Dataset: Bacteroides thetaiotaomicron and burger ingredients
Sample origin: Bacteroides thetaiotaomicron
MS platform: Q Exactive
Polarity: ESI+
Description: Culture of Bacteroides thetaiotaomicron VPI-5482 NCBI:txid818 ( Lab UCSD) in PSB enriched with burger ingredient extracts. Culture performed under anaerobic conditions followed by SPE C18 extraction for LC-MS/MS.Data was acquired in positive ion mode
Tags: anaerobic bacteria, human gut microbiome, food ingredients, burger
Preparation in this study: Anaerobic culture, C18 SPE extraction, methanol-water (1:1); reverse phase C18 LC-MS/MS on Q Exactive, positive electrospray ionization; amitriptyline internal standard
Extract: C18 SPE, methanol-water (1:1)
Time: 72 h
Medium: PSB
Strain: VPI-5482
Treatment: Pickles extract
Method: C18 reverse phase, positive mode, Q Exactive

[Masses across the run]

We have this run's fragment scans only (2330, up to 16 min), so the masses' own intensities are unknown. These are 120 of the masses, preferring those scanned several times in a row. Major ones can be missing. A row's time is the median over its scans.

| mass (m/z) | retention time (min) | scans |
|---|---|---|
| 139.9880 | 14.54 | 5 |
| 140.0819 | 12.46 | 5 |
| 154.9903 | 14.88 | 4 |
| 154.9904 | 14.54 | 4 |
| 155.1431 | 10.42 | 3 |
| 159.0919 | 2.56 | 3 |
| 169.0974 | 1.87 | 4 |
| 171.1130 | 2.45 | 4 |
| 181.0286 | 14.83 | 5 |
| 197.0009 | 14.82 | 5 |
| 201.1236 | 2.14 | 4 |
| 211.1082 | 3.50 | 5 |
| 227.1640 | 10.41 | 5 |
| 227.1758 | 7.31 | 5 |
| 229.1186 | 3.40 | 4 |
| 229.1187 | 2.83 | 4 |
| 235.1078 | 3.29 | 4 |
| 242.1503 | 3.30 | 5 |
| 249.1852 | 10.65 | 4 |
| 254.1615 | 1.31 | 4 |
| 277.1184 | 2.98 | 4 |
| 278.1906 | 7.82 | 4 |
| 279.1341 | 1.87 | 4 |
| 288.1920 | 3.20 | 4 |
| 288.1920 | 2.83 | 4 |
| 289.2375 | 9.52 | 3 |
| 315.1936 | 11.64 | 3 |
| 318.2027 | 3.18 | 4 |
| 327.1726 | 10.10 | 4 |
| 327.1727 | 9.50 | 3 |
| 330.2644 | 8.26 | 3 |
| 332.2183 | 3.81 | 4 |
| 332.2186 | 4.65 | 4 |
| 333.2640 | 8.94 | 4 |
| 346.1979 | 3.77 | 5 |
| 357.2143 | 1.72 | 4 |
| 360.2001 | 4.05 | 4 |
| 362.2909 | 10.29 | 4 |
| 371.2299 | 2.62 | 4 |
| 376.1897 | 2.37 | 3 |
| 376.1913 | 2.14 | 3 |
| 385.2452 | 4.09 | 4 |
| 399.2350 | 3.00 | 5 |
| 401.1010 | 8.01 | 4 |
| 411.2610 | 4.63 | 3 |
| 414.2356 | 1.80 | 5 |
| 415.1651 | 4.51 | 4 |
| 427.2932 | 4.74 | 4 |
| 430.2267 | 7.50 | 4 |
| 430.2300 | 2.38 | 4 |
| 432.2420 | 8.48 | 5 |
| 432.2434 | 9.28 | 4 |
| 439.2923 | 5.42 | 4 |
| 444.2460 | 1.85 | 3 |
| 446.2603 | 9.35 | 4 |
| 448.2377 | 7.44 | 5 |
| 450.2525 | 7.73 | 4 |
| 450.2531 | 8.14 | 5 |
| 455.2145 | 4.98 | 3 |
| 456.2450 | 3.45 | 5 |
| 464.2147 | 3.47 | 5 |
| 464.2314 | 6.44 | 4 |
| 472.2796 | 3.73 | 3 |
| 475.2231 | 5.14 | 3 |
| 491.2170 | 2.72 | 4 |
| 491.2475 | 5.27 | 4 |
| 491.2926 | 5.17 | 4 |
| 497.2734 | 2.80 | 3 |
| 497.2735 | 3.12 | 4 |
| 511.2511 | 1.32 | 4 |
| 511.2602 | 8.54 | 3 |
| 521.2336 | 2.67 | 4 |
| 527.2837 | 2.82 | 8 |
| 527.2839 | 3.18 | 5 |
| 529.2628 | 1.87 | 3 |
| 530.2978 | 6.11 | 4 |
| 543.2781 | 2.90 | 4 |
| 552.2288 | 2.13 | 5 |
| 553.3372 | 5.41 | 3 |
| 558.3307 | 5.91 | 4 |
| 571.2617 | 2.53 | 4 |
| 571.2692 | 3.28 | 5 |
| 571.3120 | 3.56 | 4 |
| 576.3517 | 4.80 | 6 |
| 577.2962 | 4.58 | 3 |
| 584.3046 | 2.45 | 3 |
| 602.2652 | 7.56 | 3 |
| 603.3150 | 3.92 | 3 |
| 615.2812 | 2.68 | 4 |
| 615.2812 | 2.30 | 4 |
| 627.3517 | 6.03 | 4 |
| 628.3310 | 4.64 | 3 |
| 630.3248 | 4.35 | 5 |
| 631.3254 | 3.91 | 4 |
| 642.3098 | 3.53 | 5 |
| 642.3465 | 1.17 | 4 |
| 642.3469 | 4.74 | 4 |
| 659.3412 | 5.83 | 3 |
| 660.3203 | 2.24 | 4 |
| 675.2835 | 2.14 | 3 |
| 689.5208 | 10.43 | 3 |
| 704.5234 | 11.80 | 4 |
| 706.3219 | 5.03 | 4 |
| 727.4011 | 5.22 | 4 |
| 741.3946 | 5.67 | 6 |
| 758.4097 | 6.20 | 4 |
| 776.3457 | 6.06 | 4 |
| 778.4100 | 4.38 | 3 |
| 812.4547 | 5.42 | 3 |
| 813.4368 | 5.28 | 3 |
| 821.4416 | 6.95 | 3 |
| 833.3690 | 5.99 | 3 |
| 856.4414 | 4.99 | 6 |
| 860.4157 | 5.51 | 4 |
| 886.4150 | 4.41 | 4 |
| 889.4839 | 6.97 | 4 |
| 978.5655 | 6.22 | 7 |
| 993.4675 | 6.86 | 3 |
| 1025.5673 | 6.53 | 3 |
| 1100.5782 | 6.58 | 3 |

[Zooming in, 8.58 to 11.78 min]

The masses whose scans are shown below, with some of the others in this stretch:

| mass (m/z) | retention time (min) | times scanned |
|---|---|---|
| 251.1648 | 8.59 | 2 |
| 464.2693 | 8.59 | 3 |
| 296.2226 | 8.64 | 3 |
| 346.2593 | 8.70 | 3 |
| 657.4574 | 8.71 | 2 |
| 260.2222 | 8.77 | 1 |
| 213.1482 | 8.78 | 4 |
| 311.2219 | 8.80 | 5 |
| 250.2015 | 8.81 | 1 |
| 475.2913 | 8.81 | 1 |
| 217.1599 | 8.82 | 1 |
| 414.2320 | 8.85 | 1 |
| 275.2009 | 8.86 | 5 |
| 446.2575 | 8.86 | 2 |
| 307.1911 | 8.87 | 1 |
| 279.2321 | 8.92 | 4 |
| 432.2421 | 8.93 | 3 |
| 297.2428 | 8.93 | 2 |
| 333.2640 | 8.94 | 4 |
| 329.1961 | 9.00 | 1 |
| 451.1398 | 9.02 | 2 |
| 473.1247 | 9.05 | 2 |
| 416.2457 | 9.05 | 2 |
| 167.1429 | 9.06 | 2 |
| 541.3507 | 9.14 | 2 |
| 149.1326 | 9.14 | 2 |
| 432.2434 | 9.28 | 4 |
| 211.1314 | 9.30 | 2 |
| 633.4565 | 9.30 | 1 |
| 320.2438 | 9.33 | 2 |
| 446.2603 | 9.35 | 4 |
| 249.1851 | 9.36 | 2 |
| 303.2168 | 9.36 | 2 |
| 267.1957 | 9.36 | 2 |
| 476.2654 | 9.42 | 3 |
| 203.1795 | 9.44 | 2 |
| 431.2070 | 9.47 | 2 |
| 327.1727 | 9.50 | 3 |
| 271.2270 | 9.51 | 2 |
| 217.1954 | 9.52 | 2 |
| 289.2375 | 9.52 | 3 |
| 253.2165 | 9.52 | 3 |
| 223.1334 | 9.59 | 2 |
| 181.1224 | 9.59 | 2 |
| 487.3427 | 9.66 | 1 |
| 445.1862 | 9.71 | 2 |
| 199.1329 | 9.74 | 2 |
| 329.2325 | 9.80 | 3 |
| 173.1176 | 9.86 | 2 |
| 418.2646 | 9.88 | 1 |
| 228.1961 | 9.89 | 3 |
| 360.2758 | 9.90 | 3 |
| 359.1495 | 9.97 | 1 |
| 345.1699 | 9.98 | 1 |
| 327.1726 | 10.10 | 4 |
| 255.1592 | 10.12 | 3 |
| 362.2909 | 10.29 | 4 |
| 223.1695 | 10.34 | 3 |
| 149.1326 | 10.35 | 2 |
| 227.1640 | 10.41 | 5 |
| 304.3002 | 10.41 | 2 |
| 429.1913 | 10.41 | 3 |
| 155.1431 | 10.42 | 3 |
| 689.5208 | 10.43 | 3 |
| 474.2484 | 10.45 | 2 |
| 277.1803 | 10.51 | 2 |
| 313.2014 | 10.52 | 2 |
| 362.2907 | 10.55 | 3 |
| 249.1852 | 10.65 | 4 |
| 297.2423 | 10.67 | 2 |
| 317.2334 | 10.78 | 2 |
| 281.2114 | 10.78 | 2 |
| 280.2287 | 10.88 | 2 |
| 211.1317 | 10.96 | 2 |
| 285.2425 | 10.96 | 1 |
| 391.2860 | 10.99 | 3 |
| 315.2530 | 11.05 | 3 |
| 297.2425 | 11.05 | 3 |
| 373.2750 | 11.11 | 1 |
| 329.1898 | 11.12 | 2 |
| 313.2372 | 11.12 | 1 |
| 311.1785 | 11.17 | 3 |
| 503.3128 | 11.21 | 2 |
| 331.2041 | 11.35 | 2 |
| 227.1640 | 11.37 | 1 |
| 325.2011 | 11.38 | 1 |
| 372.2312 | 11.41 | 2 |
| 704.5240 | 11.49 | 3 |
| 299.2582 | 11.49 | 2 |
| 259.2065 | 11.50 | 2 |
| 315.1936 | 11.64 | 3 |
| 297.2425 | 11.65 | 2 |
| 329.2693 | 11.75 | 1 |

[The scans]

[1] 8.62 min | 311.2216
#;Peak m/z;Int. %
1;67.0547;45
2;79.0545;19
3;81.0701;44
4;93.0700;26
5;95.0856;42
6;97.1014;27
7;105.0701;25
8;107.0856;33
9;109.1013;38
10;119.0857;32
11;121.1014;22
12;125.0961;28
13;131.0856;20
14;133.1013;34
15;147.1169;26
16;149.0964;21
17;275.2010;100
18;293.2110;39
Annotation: The ion is C18H31O4+. Class: Fatty Acyls. May be an in-source fragment.
Assigned peaks: m/z 67.0547 C5H7+ | m/z 79.0545 C6H7+ | m/z 81.0701 C6H9+ | m/z 93.0700 C7H9+ | m/z 95.0856 C7H11+ | m/z 97.1014 C7H13+ | m/z 105.0701 C8H9+ | m/z 107.0856 C8H11+ | m/z 109.1013 C8H13+ | m/z 119.0857 C9H11+ | m/z 121.1014 C9H13+ | m/z 125.0961 C8H13O+ | m/z 131.0856 C10H11+ | m/z 133.1013 C10H13+ | m/z 147.1169 C11H15+ | m/z 149.0964 C10H13O+ | m/z 275.2010 C18H27O2+ (2 H2O lost) | m/z 293.2110 C18H29O3+ (H2O lost)

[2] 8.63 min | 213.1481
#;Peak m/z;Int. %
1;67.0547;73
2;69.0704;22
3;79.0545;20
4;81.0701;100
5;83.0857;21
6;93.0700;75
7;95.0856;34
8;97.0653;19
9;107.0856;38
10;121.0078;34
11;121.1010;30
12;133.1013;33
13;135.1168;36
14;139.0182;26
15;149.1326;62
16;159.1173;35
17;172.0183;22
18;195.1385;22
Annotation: The ion is C12H21O3+.
Assigned peaks: m/z 67.0547 C5H7+ | m/z 69.0704 C5H9+ | m/z 79.0545 C6H7+ | m/z 81.0701 C6H9+ | m/z 83.0857 C6H11+ | m/z 93.0700 C7H9+ | m/z 95.0856 C7H11+ | m/z 97.0653 C6H9O+ | m/z 107.0856 C8H11+ | m/z 121.1010 C9H13+ (C3H8O3 lost) | m/z 133.1013 C10H13+ | m/z 135.1168 C10H15+ (C2H6O3 lost) | m/z 149.1326 C11H17+ (CH2O2 + H2O lost) | m/z 159.1173 C12H15+ (3 H2O lost) | m/z 195.1385 C12H19O2+ (H2O lost)

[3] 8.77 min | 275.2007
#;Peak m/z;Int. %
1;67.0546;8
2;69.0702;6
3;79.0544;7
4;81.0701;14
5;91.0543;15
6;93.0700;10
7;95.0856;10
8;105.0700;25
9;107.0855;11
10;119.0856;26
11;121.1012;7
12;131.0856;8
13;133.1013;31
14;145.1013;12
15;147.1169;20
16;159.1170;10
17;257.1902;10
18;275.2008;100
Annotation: The ion is C18H27O2+. Class: Fatty Acyls.
Assigned peaks: m/z 67.0546 C5H7+ | m/z 69.0702 C5H9+ | m/z 79.0544 C6H7+ | m/z 81.0701 C6H9+ | m/z 91.0543 C7H7+ | m/z 93.0700 C7H9+ | m/z 95.0856 C7H11+ | m/z 105.0700 C8H9+ | m/z 107.0855 C8H11+ | m/z 119.0856 C9H11+ | m/z 121.1012 C9H13+ | m/z 131.0856 C10H11+ | m/z 133.1013 C10H13+ | m/z 145.1013 C11H13+ | m/z 147.1169 C11H15+ | m/z 159.1170 C12H15+ | m/z 257.1902 C18H25O+ (H2O lost) | m/z 275.2008 precursor

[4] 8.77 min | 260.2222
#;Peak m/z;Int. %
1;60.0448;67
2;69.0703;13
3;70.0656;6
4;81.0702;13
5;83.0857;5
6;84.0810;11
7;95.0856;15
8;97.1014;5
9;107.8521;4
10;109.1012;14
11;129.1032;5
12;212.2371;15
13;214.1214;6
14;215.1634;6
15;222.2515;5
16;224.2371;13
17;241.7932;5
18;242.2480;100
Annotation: Tentative composition C14H30NO3+. This ion alone may not settle the call.
Assigned peaks: m/z 69.0703 C5H9+ | m/z 81.0702 C6H9+ | m/z 83.0857 C6H11+ | m/z 95.0856 C7H11+ | m/z 97.1014 C7H13+ | m/z 109.1012 C8H13+ | m/z 215.1634 C12H23O3+ (C2H7N lost)

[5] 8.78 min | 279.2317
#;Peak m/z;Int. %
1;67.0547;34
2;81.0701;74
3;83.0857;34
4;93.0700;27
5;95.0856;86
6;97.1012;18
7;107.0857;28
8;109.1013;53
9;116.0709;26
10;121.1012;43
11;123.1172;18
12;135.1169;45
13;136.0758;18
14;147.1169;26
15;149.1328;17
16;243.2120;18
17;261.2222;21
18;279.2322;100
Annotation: Losses from the precursor: H2O to 261.2222. Fragments with one fitting formula: 149.1328 C11H17+, 147.1169 C11H15+, 135.1169 C10H15+, 123.1172 C9H15+, 121.1012 C9H13+, 109.1013 C8H13+, 107.0857 C8H11+, 97.1012 C7H13+, 95.0856 C7H11+, 93.0700 C7H9+, 83.0857 C6H11+, 81.0701 C6H9+, 67.0547 C5H7+.

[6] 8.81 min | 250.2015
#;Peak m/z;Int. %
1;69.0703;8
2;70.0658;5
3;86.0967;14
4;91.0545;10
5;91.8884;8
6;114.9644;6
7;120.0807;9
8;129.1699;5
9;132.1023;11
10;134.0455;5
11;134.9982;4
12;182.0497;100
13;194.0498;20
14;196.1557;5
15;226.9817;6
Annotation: Fragments with one fitting formula: 132.1023 C6H14NO2+, 86.0967 C5H12N+.

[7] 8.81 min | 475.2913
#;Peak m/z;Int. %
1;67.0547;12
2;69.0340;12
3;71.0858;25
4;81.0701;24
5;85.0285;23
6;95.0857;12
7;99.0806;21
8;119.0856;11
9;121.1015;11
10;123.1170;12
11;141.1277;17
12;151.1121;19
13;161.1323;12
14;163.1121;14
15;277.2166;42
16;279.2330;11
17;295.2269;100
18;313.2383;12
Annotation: Tentative composition C24H43O9+.
Assigned peaks: m/z 67.0547 C5H7+ | m/z 69.0340 C4H5O+ | m/z 71.0858 C5H11+ | m/z 81.0701 C6H9+ | m/z 85.0285 C4H5O2+ | m/z 95.0857 C7H11+ | m/z 99.0806 C6H11O+ | m/z 119.0856 C9H11+ | m/z 121.1015 C9H13+ | m/z 123.1170 C9H15+ | m/z 141.1277 C9H17O+ | m/z 151.1121 C10H15O+ | m/z 161.1323 C12H17+ | m/z 163.1121 C11H15O+ | m/z 277.2166 C18H29O2+ | m/z 279.2330 C18H31O2+ | m/z 295.2269 C18H31O3+ | m/z 313.2383 C18H33O4+

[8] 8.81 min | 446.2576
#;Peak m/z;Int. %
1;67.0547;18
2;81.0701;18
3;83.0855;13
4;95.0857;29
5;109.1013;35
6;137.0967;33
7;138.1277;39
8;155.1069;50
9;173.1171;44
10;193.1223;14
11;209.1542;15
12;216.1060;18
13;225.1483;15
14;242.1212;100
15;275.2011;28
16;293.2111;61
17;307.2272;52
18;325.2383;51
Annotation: Tentative formulas, best first: C22H40NO6S+, score 0.84. If C22H40NO6S+: fragment formulas: 325.2383 C19H33O4+, 307.2272 C19H31O3+, 293.2111 C18H29O3+, 275.2011 C18H27O2+, 242.1212 C12H20NO2S+, 225.1483 C13H21O3+, 216.1060 C10H18NO2S+, 209.1542 C13H21O2+, 193.1223 C12H17O2+, 173.1171 C9H17O3+, 155.1069 C9H15O2+, 138.1277 C9H16N+, 137.0967 C9H13O+, 109.1013 C8H13+, 95.0857 C7H11+, 83.0855 C6H11+, 81.0701 C6H9+, 67.0547 C5H7+.

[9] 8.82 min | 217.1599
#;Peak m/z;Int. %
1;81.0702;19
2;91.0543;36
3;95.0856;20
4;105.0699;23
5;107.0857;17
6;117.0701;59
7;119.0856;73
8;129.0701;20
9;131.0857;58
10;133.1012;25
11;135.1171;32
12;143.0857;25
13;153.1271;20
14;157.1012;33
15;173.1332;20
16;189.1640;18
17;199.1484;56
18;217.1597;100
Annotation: The ion is C15H21O+.
Assigned peaks: m/z 81.0702 C6H9+ | m/z 91.0543 C7H7+ | m/z 95.0856 C7H11+ | m/z 105.0699 C8H9+ | m/z 107.0857 C8H11+ | m/z 117.0701 C9H9+ | m/z 119.0856 C9H11+ (C6H10O lost) | m/z 129.0701 C10H9+ (C5H12O lost) | m/z 131.0857 C10H11+ (C5H10O lost) | m/z 133.1012 C10H13+ (C5H8O lost) | m/z 135.1171 C10H15+ (C5H6O lost) | m/z 143.0857 C11H11+ (C4H10O lost) | m/z 153.1271 C10H17O+ (C5H4 lost) | m/z 157.1012 C12H13+ (C3H8O lost) | m/z 173.1332 C13H17+ (C2H4O lost) | m/z 189.1640 C14H21+ (CO lost) | m/z 199.1484 C15H19+ (H2O lost) | m/z 217.1597 precursor

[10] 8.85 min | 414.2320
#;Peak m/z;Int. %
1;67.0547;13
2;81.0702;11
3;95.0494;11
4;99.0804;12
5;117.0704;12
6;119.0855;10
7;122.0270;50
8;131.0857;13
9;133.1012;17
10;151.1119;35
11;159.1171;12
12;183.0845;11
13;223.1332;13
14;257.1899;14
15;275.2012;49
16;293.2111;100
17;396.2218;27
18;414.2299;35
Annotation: Tentative composition C21H36NO5S+.
Assigned peaks: m/z 67.0547 C5H7+ | m/z 81.0702 C6H9+ | m/z 95.0494 C6H7O+ | m/z 99.0804 C6H11O+ | m/z 117.0704 C9H9+ | m/z 119.0855 C9H11+ | m/z 122.0270 C3H8NO2S+ | m/z 131.0857 C10H11+ | m/z 133.1012 C10H13+ | m/z 151.1119 C10H15O+ | m/z 159.1171 C12H15+ | m/z 183.0845 C10H15OS+ | m/z 223.1332 C13H19O3+ | m/z 257.1899 C18H25O+ | m/z 275.2012 C18H27O2+ | m/z 293.2111 C18H29O3+ | m/z 396.2218 C21H34NO4S+ (H2O lost) | m/z 414.2299 precursor

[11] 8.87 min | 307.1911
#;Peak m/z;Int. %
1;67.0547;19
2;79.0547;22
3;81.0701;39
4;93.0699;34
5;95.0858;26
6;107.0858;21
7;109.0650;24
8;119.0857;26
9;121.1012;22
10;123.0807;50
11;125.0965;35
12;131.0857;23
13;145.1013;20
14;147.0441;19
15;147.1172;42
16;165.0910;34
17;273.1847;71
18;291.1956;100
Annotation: The ion is C18H27O4+.
Assigned peaks: m/z 67.0547 C5H7+ | m/z 79.0547 C6H7+ | m/z 81.0701 C6H9+ | m/z 93.0699 C7H9+ | m/z 95.0858 C7H11+ | m/z 107.0858 C8H11+ | m/z 109.0650 C7H9O+ | m/z 119.0857 C9H11+ | m/z 121.1012 C9H13+ | m/z 123.0807 C8H11O+ | m/z 125.0965 C8H13O+ | m/z 131.0857 C10H11+ | m/z 145.1013 C11H13+ | m/z 147.0441 C9H7O2+ | m/z 147.1172 C11H15+ | m/z 165.0910 C10H13O2+

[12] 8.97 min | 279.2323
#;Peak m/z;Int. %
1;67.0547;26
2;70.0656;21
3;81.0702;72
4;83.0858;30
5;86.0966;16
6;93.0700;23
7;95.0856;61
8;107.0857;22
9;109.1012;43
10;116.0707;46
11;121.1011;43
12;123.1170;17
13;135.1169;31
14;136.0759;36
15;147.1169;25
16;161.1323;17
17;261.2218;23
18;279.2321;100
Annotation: Losses from the precursor: H2O to 261.2218. Fragments with one fitting formula: 161.1323 C12H17+, 147.1169 C11H15+, 135.1169 C10H15+, 123.1170 C9H15+, 121.1011 C9H13+, 109.1012 C8H13+, 107.0857 C8H11+, 95.0856 C7H11+, 93.0700 C7H9+, 86.0966 C5H12N+, 83.0858 C6H11+, 81.0702 C6H9+, 70.0656 C4H8N+, 67.0547 C5H7+. Possible markers: 86.0966 (leucine or isoleucine immonium), 70.0656 (proline immonium).

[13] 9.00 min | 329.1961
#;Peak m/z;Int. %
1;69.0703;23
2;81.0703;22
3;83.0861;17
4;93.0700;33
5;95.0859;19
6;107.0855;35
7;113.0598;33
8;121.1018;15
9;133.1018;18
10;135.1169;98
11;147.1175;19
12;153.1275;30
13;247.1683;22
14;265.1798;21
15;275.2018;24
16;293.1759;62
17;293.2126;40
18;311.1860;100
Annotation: The ion is best explained as C17H29O6+.
Assigned peaks: m/z 69.0703 C5H9+ | m/z 81.0703 C6H9+ | m/z 83.0861 C6H11+ | m/z 93.0700 C7H9+ | m/z 95.0859 C7H11+ | m/z 107.0855 C8H11+ | m/z 113.0598 C6H9O2+ | m/z 121.1018 C9H13+ | m/z 133.1018 C10H13+ | m/z 135.1169 C10H15+ | m/z 147.1175 C11H15+ | m/z 153.1275 C10H17O+ | m/z 265.1798 C16H25O3+ (CH2O2 + H2O lost) | m/z 293.1759 C17H25O4+ (2 H2O lost) | m/z 311.1860 C17H27O5+ (H2O lost)

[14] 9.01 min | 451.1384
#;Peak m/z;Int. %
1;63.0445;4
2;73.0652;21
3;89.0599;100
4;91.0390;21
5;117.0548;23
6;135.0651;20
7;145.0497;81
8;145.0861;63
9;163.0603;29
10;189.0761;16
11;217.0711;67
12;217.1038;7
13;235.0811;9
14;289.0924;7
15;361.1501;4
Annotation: Tentative formulas, best first: C25H23O8+, score 0.76; C17H27N2O10S+, score 0.19. If C25H23O8+: fragments: 235.0811 C9H15O7+, 217.0711 C9H13O6+, 189.0761 C8H13O5+, 163.0603 C6H11O5+, 145.0861 C7H13O3+, 145.0497 C6H9O4+, 135.0651 C5H11O4+, 117.0548 C5H9O3+, 91.0390 C3H7O3+, 89.0599 C4H9O2+, 73.0652 C4H9O+, 63.0445 C2H7O2+.

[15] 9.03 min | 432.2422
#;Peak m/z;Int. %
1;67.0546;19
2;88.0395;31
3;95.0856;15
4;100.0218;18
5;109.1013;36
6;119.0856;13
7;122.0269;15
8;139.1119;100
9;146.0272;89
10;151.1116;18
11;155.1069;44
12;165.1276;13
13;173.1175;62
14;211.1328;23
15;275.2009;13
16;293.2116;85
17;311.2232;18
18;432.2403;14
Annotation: Tentative composition C21H38NO6S+. This ion alone may not settle the call.
Assigned peaks: m/z 67.0546 C5H7+ | m/z 88.0395 C3H6NO2+ | m/z 95.0856 C7H11+ | m/z 100.0218 C4H6NS+ | m/z 109.1013 C8H13+ | m/z 119.0856 C9H11+ | m/z 122.0269 C3H8NO2S+ | m/z 139.1119 C9H15O+ | m/z 146.0272 C5H8NO2S+ | m/z 151.1116 C10H15O+ | m/z 155.1069 C9H15O2+ | m/z 165.1276 C11H17O+ | m/z 173.1175 C9H17O3+ | m/z 211.1328 C12H19O3+ | m/z 275.2009 C18H27O2+ | m/z 293.2116 C18H29O3+ | m/z 311.2232 C18H31O4+ | m/z 432.2403 precursor

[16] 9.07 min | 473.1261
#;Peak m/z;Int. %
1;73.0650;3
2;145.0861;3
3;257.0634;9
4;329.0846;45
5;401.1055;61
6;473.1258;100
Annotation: Fragments with one fitting formula: 145.0861 C7H13O3+, 73.0650 C4H9O+.

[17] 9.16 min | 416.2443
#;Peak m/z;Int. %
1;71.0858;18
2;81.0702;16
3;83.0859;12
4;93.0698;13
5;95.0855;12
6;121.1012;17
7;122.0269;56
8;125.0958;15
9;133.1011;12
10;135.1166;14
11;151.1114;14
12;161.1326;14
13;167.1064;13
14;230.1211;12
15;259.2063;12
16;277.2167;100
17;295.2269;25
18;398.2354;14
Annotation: Tentative formulas, best first: C19H39NNaO5S+, score 0.09. Fragments with one fitting formula: 161.1326 C12H17+, 135.1166 C10H15+, 133.1011 C10H13+, 121.1012 C9H13+, 95.0855 C7H11+, 93.0698 C7H9+, 83.0859 C6H11+, 81.0702 C6H9+, 71.0858 C5H11+.

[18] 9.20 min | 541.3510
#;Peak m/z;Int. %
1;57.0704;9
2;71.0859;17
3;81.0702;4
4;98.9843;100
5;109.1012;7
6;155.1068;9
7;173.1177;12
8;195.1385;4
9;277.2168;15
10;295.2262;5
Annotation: Tentative formulas, best first: C26H54O9P+, score 0.28; C31H50NaO6+, score 0.09. Fragments with one fitting formula: 173.1177 C9H17O3+, 155.1068 C9H15O2+, 109.1012 C8H13+, 71.0859 C5H11+, 57.0704 C4H9+.

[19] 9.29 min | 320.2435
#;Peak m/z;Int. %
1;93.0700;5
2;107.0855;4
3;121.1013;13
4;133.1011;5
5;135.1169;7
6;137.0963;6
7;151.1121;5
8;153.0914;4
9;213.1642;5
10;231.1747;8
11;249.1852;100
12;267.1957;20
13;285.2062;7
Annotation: Ion C16H34NO5+, likely [M+NH4]+ of C16H30O5; structure open.
Assigned peaks: m/z 93.0700 C7H9+ | m/z 107.0855 C8H11+ | m/z 121.1013 C9H13+ | m/z 133.1011 C10H13+ | m/z 135.1169 C10H15+ | m/z 137.0963 C9H13O+ | m/z 151.1121 C10H15O+ | m/z 153.0914 C9H13O2+ | m/z 231.1747 C16H23O+ | m/z 249.1852 C16H25O2+ | m/z 267.1957 C16H27O3+ (2 H2O + NH3 lost) | m/z 285.2062 C16H29O4+ (H2O + NH3 lost)

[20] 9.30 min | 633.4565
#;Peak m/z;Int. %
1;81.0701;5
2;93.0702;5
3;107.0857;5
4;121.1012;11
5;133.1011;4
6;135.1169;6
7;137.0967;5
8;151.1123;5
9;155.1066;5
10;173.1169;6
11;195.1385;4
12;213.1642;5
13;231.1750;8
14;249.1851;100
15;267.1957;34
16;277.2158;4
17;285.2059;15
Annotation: The ion is C34H65O10+.
Assigned peaks: m/z 81.0701 C6H9+ | m/z 93.0702 C7H9+ | m/z 107.0857 C8H11+ | m/z 121.1012 C9H13+ | m/z 133.1011 C10H13+ | m/z 135.1169 C10H15+ | m/z 137.0967 C9H13O+ | m/z 151.1123 C10H15O+ | m/z 155.1066 C9H15O2+ | m/z 173.1169 C9H17O3+ | m/z 195.1385 C12H19O2+ | m/z 213.1642 C16H21+ | m/z 231.1750 C16H23O+ | m/z 249.1851 C16H25O2+ | m/z 267.1957 C16H27O3+ | m/z 277.2158 C18H29O2+ | m/z 285.2059 C16H29O4+

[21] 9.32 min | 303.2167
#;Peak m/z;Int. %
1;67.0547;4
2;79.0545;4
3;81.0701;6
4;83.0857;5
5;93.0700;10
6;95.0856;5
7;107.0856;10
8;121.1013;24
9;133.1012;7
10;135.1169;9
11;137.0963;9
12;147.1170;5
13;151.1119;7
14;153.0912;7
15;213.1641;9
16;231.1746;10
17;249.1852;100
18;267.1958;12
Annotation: Comes out with scan 19, and the two masses fit one molecule, C16H30O5, as [M+NH4]+ there and [M+H]+ here. So this ion is probably C16H31O5+.
Assigned peaks: m/z 67.0547 C5H7+ | m/z 79.0545 C6H7+ | m/z 81.0701 C6H9+ | m/z 83.0857 C6H11+ | m/z 93.0700 C7H9+ | m/z 95.0856 C7H11+ | m/z 107.0856 C8H11+ | m/z 121.1013 C9H13+ | m/z 133.1012 C10H13+ | m/z 135.1169 C10H15+ | m/z 137.0963 C9H13O+ | m/z 147.1170 C11H15+ | m/z 151.1119 C10H15O+ | m/z 153.0912 C9H13O2+ | m/z 213.1641 C16H21+ | m/z 231.1746 C16H23O+ | m/z 249.1852 C16H25O2+ (3 H2O lost) | m/z 267.1958 C16H27O3+ (2 H2O lost)

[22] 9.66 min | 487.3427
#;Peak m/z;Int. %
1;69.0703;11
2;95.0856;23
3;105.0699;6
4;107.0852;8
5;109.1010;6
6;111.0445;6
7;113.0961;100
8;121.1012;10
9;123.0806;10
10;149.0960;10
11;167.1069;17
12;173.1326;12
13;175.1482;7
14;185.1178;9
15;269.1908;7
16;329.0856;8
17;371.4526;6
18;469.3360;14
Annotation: The ion is C30H47O5+. Class: Steroids and steroid derivatives.
Assigned peaks: m/z 69.0703 C5H9+ | m/z 95.0856 C7H11+ | m/z 105.0699 C8H9+ | m/z 107.0852 C8H11+ | m/z 109.1010 C8H13+ | m/z 111.0445 C6H7O2+ | m/z 113.0961 C7H13O+ | m/z 121.1012 C9H13+ | m/z 123.0806 C8H11O+ | m/z 149.0960 C10H13O+ | m/z 167.1069 C10H15O2+ | m/z 173.1326 C13H17+ | m/z 175.1482 C13H19+ | m/z 185.1178 C10H17O3+ | m/z 269.1908 C19H25O+

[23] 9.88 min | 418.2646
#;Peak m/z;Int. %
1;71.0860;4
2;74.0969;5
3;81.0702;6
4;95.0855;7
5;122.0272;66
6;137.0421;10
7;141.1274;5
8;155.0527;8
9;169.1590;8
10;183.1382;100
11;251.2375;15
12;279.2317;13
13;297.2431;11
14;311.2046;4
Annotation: Ion C21H40NO5S+, likely [M+H]+ of C21H39NO5S; structure open.
Assigned peaks: m/z 71.0860 C5H11+ | m/z 74.0969 C4H12N+ | m/z 81.0702 C6H9+ | m/z 95.0855 C7H11+ | m/z 122.0272 C3H8NO2S+ | m/z 137.0421 C8H9S+ | m/z 141.1274 C9H17O+ | m/z 155.0527 C8H11OS+ | m/z 169.1590 C11H21O+ | m/z 183.1382 C11H19O2+ | m/z 251.2375 C17H31O+ | m/z 279.2317 C18H31O2+ | m/z 297.2431 C18H33O3+ | m/z 311.2046 C18H31O2S+

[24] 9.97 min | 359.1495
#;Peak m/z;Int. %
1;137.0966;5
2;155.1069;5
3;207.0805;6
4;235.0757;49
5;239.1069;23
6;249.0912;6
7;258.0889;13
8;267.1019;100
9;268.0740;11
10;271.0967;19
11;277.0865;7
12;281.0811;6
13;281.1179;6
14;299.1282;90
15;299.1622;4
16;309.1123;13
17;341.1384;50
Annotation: Ion C20H23O6+, likely [M+H]+ of C20H22O6; structure open.
Assigned peaks: m/z 137.0966 C9H13O+ | m/z 155.1069 C9H15O2+ | m/z 207.0805 C15H11O+ | m/z 239.1069 C16H15O2+ | m/z 249.0912 C17H13O2+ | m/z 258.0889 C15H14O4+• | m/z 267.1019 C17H15O3+ (C3H8O3 lost) | m/z 268.0740 C16H12O4+• | m/z 271.0967 C16H15O4+ (C4H8O2 lost) | m/z 277.0865 C18H13O3+ | m/z 281.0811 C17H13O4+ | m/z 281.1179 C18H17O3+ (C2H6O3 lost) | m/z 299.1282 C18H19O4+ (C2H4O2 lost) | m/z 309.1123 C19H17O4+ | m/z 341.1384 C20H21O5+ (H2O lost)
Ranked candidates for C20H22O6 [M+H]+: COc1cc(CC2CO2)cc(-c2cc(CC3CO3)cc(OC)c2O)c1O 0.10 | COc1cc(C=CCO)cc(-c2cc(C=CCO)cc(OC)c2O)c1O 0.10 | other 0.80

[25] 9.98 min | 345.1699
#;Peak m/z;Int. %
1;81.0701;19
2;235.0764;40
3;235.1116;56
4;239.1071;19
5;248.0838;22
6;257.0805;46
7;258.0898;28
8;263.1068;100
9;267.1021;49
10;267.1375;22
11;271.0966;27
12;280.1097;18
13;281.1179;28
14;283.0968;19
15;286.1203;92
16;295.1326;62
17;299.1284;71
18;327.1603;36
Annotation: The ion is C20H25O5+.
Assigned peaks: m/z 81.0701 C6H9+ | m/z 235.1116 C17H15O+ | m/z 239.1071 C16H15O2+ | m/z 248.0838 C17H12O2+• | m/z 257.0805 C15H13O4+ (C5H12O lost) | m/z 258.0898 C15H14O4+• | m/z 263.1068 C18H15O2+ | m/z 267.1021 C17H15O3+ | m/z 267.1375 C18H19O2+ (C2H6O3 lost) | m/z 271.0966 C16H15O4+ (C4H10O lost) | m/z 280.1097 C18H16O3+• | m/z 281.1179 C18H17O3+ | m/z 283.0968 C17H15O4+ | m/z 286.1203 C17H18O4+• | m/z 295.1326 C19H19O3+ | m/z 299.1284 C18H19O4+ (C2H6O lost) | m/z 327.1603 C20H23O4+ (H2O lost)

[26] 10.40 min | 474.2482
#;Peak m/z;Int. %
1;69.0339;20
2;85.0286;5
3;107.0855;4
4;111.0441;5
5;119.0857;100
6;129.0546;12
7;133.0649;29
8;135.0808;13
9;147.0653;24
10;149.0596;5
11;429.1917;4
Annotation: C25H33N5NaO3+ fits the precursor's mass; [M+Na]+ of C25H33N5O3. Structure not assigned.
Assigned peaks: m/z 69.0339 C4H5O+ | m/z 85.0286 C4H5O2+ | m/z 107.0855 C8H11+ | m/z 111.0441 C6H7O2+ | m/z 119.0857 C9H11+ | m/z 129.0546 C6H9O3+ | m/z 133.0649 C9H9O+ | m/z 135.0808 C9H11O+ | m/z 149.0596 C9H9O2+ | m/z 429.1917 C23H26N4NaO3+ (C2H7N lost)

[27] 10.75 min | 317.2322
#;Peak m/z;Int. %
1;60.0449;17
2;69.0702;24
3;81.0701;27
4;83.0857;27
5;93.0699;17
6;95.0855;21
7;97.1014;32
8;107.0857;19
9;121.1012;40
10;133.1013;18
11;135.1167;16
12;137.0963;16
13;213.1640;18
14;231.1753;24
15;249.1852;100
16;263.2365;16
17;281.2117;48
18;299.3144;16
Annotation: Ion C17H33O5+, likely [M+H]+ of C17H32O5; structure open.
Assigned peaks: m/z 69.0702 C5H9+ | m/z 81.0701 C6H9+ | m/z 83.0857 C6H11+ | m/z 93.0699 C7H9+ | m/z 95.0855 C7H11+ | m/z 97.1014 C7H13+ | m/z 107.0857 C8H11+ | m/z 121.1012 C9H13+ | m/z 133.1013 C10H13+ | m/z 135.1167 C10H15+ | m/z 137.0963 C9H13O+ | m/z 213.1640 C16H21+ | m/z 231.1753 C16H23O+ | m/z 249.1852 C16H25O2+ | m/z 281.2117 C17H29O3+ (2 H2O lost)

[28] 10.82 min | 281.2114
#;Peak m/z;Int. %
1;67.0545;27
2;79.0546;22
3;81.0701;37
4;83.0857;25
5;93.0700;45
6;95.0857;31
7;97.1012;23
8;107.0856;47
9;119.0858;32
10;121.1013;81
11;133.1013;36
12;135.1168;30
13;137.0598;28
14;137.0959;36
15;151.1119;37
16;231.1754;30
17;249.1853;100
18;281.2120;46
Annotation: Comes out with scan 27, and the two masses fit one molecule, C17H32O5, as [M+H]+ there and [M+H-2H2O]+ here. That would make the ion C17H29O3+.
Assigned peaks: m/z 67.0545 C5H7+ | m/z 79.0546 C6H7+ | m/z 81.0701 C6H9+ | m/z 83.0857 C6H11+ | m/z 93.0700 C7H9+ | m/z 95.0857 C7H11+ | m/z 97.1012 C7H13+ | m/z 107.0856 C8H11+ | m/z 119.0858 C9H11+ | m/z 121.1013 C9H13+ | m/z 133.1013 C10H13+ | m/z 135.1168 C10H15+ | m/z 137.0598 C8H9O2+ | m/z 137.0959 C9H13O+ | m/z 151.1119 C10H15O+ | m/z 231.1754 C16H23O+ | m/z 249.1853 C16H25O2+ (CH4O lost) | m/z 281.2120 precursor

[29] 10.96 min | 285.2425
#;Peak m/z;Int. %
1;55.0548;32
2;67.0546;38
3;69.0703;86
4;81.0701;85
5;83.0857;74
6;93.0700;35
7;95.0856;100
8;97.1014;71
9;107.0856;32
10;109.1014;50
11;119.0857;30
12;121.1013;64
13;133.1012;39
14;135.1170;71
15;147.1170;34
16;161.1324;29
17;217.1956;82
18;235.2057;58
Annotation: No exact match. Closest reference: Methyl 12-hydroxyoctadecanoate, CCCCCCC(O)CCCCCCCCCCC(=O)OC ([M+H]+ 315.2894), shifted by -30.0470 (-C2H6). 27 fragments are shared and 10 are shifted. That gives C17H32O3 ([M+H]+). The formula is firmer than the structure.
Assigned peaks: m/z 55.0548 C4H7+ | m/z 67.0546 C5H7+ | m/z 69.0703 C5H9+ | m/z 81.0701 C6H9+ | m/z 83.0857 C6H11+ | m/z 93.0700 C7H9+ | m/z 95.0856 C7H11+ | m/z 97.1014 C7H13+ | m/z 107.0856 C8H11+ | m/z 109.1014 C8H13+ | m/z 119.0857 C9H11+ | m/z 121.1013 C9H13+ | m/z 133.1012 C10H13+ | m/z 135.1170 C10H15+ | m/z 147.1170 C11H15+ | m/z 217.1956 C16H25+ | m/z 235.2057 C16H27O+

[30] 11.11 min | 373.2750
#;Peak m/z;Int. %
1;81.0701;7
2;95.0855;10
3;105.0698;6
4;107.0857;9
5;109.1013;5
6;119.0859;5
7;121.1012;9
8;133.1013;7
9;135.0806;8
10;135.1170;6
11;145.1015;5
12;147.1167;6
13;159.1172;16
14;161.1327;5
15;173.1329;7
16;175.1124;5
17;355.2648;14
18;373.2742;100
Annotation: The ion is C24H37O3+.
Assigned peaks: m/z 81.0701 C6H9+ | m/z 95.0855 C7H11+ | m/z 105.0698 C8H9+ | m/z 107.0857 C8H11+ | m/z 109.1013 C8H13+ | m/z 119.0859 C9H11+ | m/z 121.1012 C9H13+ | m/z 133.1013 C10H13+ | m/z 135.0806 C9H11O+ | m/z 135.1170 C10H15+ | m/z 145.1015 C11H13+ | m/z 147.1167 C11H15+ | m/z 159.1172 C12H15+ | m/z 161.1327 C12H17+ | m/z 173.1329 C13H17+ | m/z 175.1124 C12H15O+ | m/z 355.2648 C24H35O2+ (H2O lost) | m/z 373.2742 precursor

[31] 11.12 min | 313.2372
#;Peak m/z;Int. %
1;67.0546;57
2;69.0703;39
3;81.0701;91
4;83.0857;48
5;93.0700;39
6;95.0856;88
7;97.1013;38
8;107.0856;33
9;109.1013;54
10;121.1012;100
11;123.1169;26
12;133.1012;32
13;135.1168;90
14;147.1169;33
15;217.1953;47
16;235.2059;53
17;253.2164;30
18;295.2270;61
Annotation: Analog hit: FA 18:1;O2 | [M+H-H2O]+ | delta +15.9949 | +O. (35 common, 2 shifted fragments) That gives C18H33O4+. Suggests an extra oxygen (hydroxylated or oxidized form). The scaffold is a hypothesis.
Assigned peaks: m/z 67.0546 C5H7+ | m/z 69.0703 C5H9+ | m/z 81.0701 C6H9+ | m/z 83.0857 C6H11+ | m/z 93.0700 C7H9+ | m/z 95.0856 C7H11+ | m/z 97.1013 C7H13+ | m/z 107.0856 C8H11+ | m/z 109.1013 C8H13+ | m/z 121.1012 C9H13+ | m/z 123.1169 C9H15+ | m/z 133.1012 C10H13+ | m/z 135.1168 C10H15+ | m/z 147.1169 C11H15+ | m/z 295.2270 C18H31O3+ (H2O lost)

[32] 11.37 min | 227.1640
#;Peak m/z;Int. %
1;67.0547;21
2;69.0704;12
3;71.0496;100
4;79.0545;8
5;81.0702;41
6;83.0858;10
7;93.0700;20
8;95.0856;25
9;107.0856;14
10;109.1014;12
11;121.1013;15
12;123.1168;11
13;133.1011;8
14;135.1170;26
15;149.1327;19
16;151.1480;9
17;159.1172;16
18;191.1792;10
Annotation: A weak lead: FA 12:2;O methyl ester, C13H22O3, [M+H]+.
Assigned peaks: m/z 67.0547 C5H7+ | m/z 69.0704 C5H9+ | m/z 71.0496 C4H7O+ | m/z 79.0545 C6H7+ | m/z 81.0702 C6H9+ | m/z 83.0858 C6H11+ | m/z 93.0700 C7H9+ | m/z 95.0856 C7H11+ | m/z 107.0856 C8H11+ | m/z 109.1014 C8H13+ | m/z 121.1013 C9H13+ | m/z 123.1168 C9H15+ | m/z 133.1011 C10H13+ | m/z 135.1170 C10H15+ (C3H8O3 lost) | m/z 149.1327 C11H17+ (C2H6O3 lost) | m/z 151.1480 C11H19+ (C2H4O3 lost) | m/z 159.1172 C12H15+

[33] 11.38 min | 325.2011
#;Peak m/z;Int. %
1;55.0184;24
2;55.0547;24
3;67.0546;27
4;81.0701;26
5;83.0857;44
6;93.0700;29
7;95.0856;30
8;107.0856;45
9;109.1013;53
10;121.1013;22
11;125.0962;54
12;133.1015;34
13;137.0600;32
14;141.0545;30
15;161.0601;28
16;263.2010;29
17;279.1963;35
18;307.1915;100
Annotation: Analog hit: FA 18:3;O2 | [M+H-H2O]+ | delta +31.9898 | +O2. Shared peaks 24, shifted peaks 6. Ion formula C18H29O5+. The scaffold is a hypothesis.
Assigned peaks: m/z 55.0184 C3H3O+ | m/z 55.0547 C4H7+ | m/z 67.0546 C5H7+ | m/z 81.0701 C6H9+ | m/z 83.0857 C6H11+ | m/z 93.0700 C7H9+ | m/z 95.0856 C7H11+ | m/z 107.0856 C8H11+ | m/z 109.1013 C8H13+ | m/z 121.1013 C9H13+ | m/z 125.0962 C8H13O+ | m/z 133.1015 C10H13+ | m/z 137.0600 C8H9O2+ | m/z 141.0545 C7H9O3+ | m/z 307.1915 C18H27O4+ (H2O lost)

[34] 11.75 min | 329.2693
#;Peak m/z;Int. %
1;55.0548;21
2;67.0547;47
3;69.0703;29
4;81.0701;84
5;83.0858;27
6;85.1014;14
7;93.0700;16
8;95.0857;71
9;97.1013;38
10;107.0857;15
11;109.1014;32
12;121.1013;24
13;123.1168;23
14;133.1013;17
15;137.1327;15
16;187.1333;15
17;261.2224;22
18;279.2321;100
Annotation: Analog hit: FA 18:1;O2 | [M+H]+ | delta +14.0157 | +CH2. 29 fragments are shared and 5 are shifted. Formula C19H36O4, [M+H]+. Reads as one more CH2 (methylated form or homolog). Treat the relationship as a lead only.
Assigned peaks: m/z 55.0548 C4H7+ | m/z 67.0547 C5H7+ | m/z 69.0703 C5H9+ | m/z 81.0701 C6H9+ | m/z 83.0858 C6H11+ | m/z 85.1014 C6H13+ | m/z 93.0700 C7H9+ | m/z 95.0857 C7H11+ | m/z 97.1013 C7H13+ | m/z 107.0857 C8H11+ | m/z 109.1014 C8H13+ | m/z 121.1013 C9H13+ | m/z 123.1168 C9H15+ | m/z 133.1013 C10H13+ | m/z 137.1327 C10H17+ | m/z 187.1333 C10H19O3+ | m/z 261.2224 C18H29O+ | m/z 279.2321 C18H31O2+

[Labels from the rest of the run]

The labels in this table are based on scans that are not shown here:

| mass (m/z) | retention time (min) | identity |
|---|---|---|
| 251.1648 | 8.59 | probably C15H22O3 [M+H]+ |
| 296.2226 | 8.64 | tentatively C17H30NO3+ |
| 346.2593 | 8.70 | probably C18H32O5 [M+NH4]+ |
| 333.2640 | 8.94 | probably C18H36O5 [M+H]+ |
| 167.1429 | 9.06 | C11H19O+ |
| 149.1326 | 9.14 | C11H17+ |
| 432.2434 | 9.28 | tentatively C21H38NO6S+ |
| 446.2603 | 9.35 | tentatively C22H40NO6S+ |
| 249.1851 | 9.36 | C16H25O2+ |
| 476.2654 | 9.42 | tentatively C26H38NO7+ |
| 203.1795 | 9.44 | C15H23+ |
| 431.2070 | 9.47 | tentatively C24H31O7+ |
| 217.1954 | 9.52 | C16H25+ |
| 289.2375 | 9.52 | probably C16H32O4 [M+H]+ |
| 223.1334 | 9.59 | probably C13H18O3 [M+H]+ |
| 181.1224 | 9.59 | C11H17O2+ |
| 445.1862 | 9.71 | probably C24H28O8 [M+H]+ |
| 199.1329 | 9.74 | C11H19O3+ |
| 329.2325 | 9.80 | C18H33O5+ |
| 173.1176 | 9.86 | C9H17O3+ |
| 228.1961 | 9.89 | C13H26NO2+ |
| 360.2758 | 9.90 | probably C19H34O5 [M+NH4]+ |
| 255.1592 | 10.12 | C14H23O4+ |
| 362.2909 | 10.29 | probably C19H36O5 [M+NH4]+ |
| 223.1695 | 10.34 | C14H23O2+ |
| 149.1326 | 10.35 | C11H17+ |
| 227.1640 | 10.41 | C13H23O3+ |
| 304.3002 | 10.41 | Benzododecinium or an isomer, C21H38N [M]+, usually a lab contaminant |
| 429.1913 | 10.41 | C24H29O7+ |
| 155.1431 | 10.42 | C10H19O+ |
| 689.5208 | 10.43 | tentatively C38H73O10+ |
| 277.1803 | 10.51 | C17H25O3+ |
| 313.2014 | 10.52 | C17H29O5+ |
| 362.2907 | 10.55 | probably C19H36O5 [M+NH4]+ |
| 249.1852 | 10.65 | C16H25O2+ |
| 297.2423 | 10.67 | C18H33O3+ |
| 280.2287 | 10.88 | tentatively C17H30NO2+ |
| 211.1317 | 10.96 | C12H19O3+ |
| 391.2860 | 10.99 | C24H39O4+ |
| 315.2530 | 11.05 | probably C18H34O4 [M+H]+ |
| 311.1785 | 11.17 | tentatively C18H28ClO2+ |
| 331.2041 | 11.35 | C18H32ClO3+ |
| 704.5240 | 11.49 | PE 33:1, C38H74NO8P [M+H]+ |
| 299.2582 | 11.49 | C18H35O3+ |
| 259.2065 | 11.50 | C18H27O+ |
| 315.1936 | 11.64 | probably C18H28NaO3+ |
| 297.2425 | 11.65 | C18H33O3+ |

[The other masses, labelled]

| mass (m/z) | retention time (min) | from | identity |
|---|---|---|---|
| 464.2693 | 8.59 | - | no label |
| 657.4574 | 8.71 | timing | probably [2M+H]+ of the molecule that gives 346.2593 (C18H32O5) |
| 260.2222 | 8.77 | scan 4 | tentatively C14H30NO3+ |
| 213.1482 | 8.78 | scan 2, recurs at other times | C12H21O3+ (perhaps background, or a peak's tail) |
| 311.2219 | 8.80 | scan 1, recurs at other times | C18H31O4+ (perhaps background, or a peak's tail) |
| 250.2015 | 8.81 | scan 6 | no label |
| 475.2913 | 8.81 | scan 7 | tentatively C24H43O9+ |
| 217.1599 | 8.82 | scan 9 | C15H21O+ |
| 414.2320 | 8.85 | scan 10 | tentatively C21H36NO5S+ |
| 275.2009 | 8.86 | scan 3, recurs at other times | C18H27O2+ (perhaps background, or a peak's tail) |
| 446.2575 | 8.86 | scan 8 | no label |
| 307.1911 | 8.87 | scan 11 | C18H27O4+ |
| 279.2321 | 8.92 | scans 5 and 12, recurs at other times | no label (perhaps background, or a peak's tail) |
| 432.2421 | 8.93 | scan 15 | tentatively C21H38NO6S+ |
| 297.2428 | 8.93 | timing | probably [M+H-2H2O]+ of the molecule that gives 333.2640 (C18H36O5) |
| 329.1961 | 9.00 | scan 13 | C17H29O6+ |
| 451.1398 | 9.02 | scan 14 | no label |
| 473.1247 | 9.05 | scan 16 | no label |
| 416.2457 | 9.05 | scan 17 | no label |
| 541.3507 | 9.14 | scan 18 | no label |
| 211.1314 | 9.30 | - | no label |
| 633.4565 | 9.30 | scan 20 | C34H65O10+ |
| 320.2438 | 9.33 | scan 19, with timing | probably [M+NH4]+ of the molecule that gives 303.2168 (C16H30O5) |
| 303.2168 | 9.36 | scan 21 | probably C16H30O5 [M+H]+ |
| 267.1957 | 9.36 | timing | probably [M+H-2H2O]+ of the molecule that gives 303.2168 (C16H30O5) |
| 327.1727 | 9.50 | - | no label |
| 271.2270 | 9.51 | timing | probably [M+H-H2O]+ of the molecule that gives 289.2375 (C16H32O4) |
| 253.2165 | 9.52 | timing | probably [M+H-2H2O]+ of the molecule that gives 289.2375 (C16H32O4) |
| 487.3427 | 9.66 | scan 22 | C30H47O5+ |
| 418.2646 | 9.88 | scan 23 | probably C21H39NO5S [M+H]+ |
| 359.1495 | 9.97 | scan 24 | probably C20H22O6 [M+H]+ |
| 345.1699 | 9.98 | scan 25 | C20H25O5+ |
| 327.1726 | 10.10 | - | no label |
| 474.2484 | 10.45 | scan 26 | probably C25H33N5O3 [M+Na]+ |
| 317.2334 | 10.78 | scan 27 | probably C17H32O5 [M+H]+ |
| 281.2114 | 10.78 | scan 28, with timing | probably [M+H-2H2O]+ of the molecule that gives 317.2334 (C17H32O5) |
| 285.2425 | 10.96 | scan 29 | probably C17H32O3 [M+H]+ |
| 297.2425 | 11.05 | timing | probably [M+H-H2O]+ of the molecule that gives 315.2530 (C18H34O4) |
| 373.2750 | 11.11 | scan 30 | C24H37O3+ |
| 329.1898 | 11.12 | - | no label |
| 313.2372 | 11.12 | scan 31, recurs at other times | C18H33O4+ (perhaps background, or a peak's tail) |
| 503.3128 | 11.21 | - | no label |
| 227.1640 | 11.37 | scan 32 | tentatively FA 12:2;O methyl ester, C13H22O3 [M+H]+ |
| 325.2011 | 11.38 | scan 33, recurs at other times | C18H29O5+ (perhaps background, or a peak's tail) |
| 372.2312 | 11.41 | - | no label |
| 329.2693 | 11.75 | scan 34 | probably C19H36O4 [M+H]+ |

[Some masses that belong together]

- At 8.70 min, 2 masses probably come from one molecule, C18H32O5: 346.2593 [M+NH4]+ and 657.4574 [2M+H]+.
- At 8.94 min, 2 masses probably come from one molecule, C18H36O5: 333.2640 [M+H]+ and 297.2428 [M+H-2H2O]+.
- At 9.36 min, 3 masses probably come from one molecule, C16H30O5: 303.2168 [M+H]+, 320.2438 [M+NH4]+ and 267.1957 [M+H-2H2O]+.
- At 9.52 min, 3 masses probably come from one molecule, C16H32O4: 289.2375 [M+H]+, 271.2270 [M+H-H2O]+ and 253.2165 [M+H-2H2O]+.
- At 10.78 min, 2 masses probably come from one molecule, C17H32O5: 317.2334 [M+H]+ and 281.2114 [M+H-2H2O]+.
- At 11.05 min, 2 masses probably come from one molecule, C18H34O4: 315.2530 [M+H]+ and 297.2425 [M+H-H2O]+.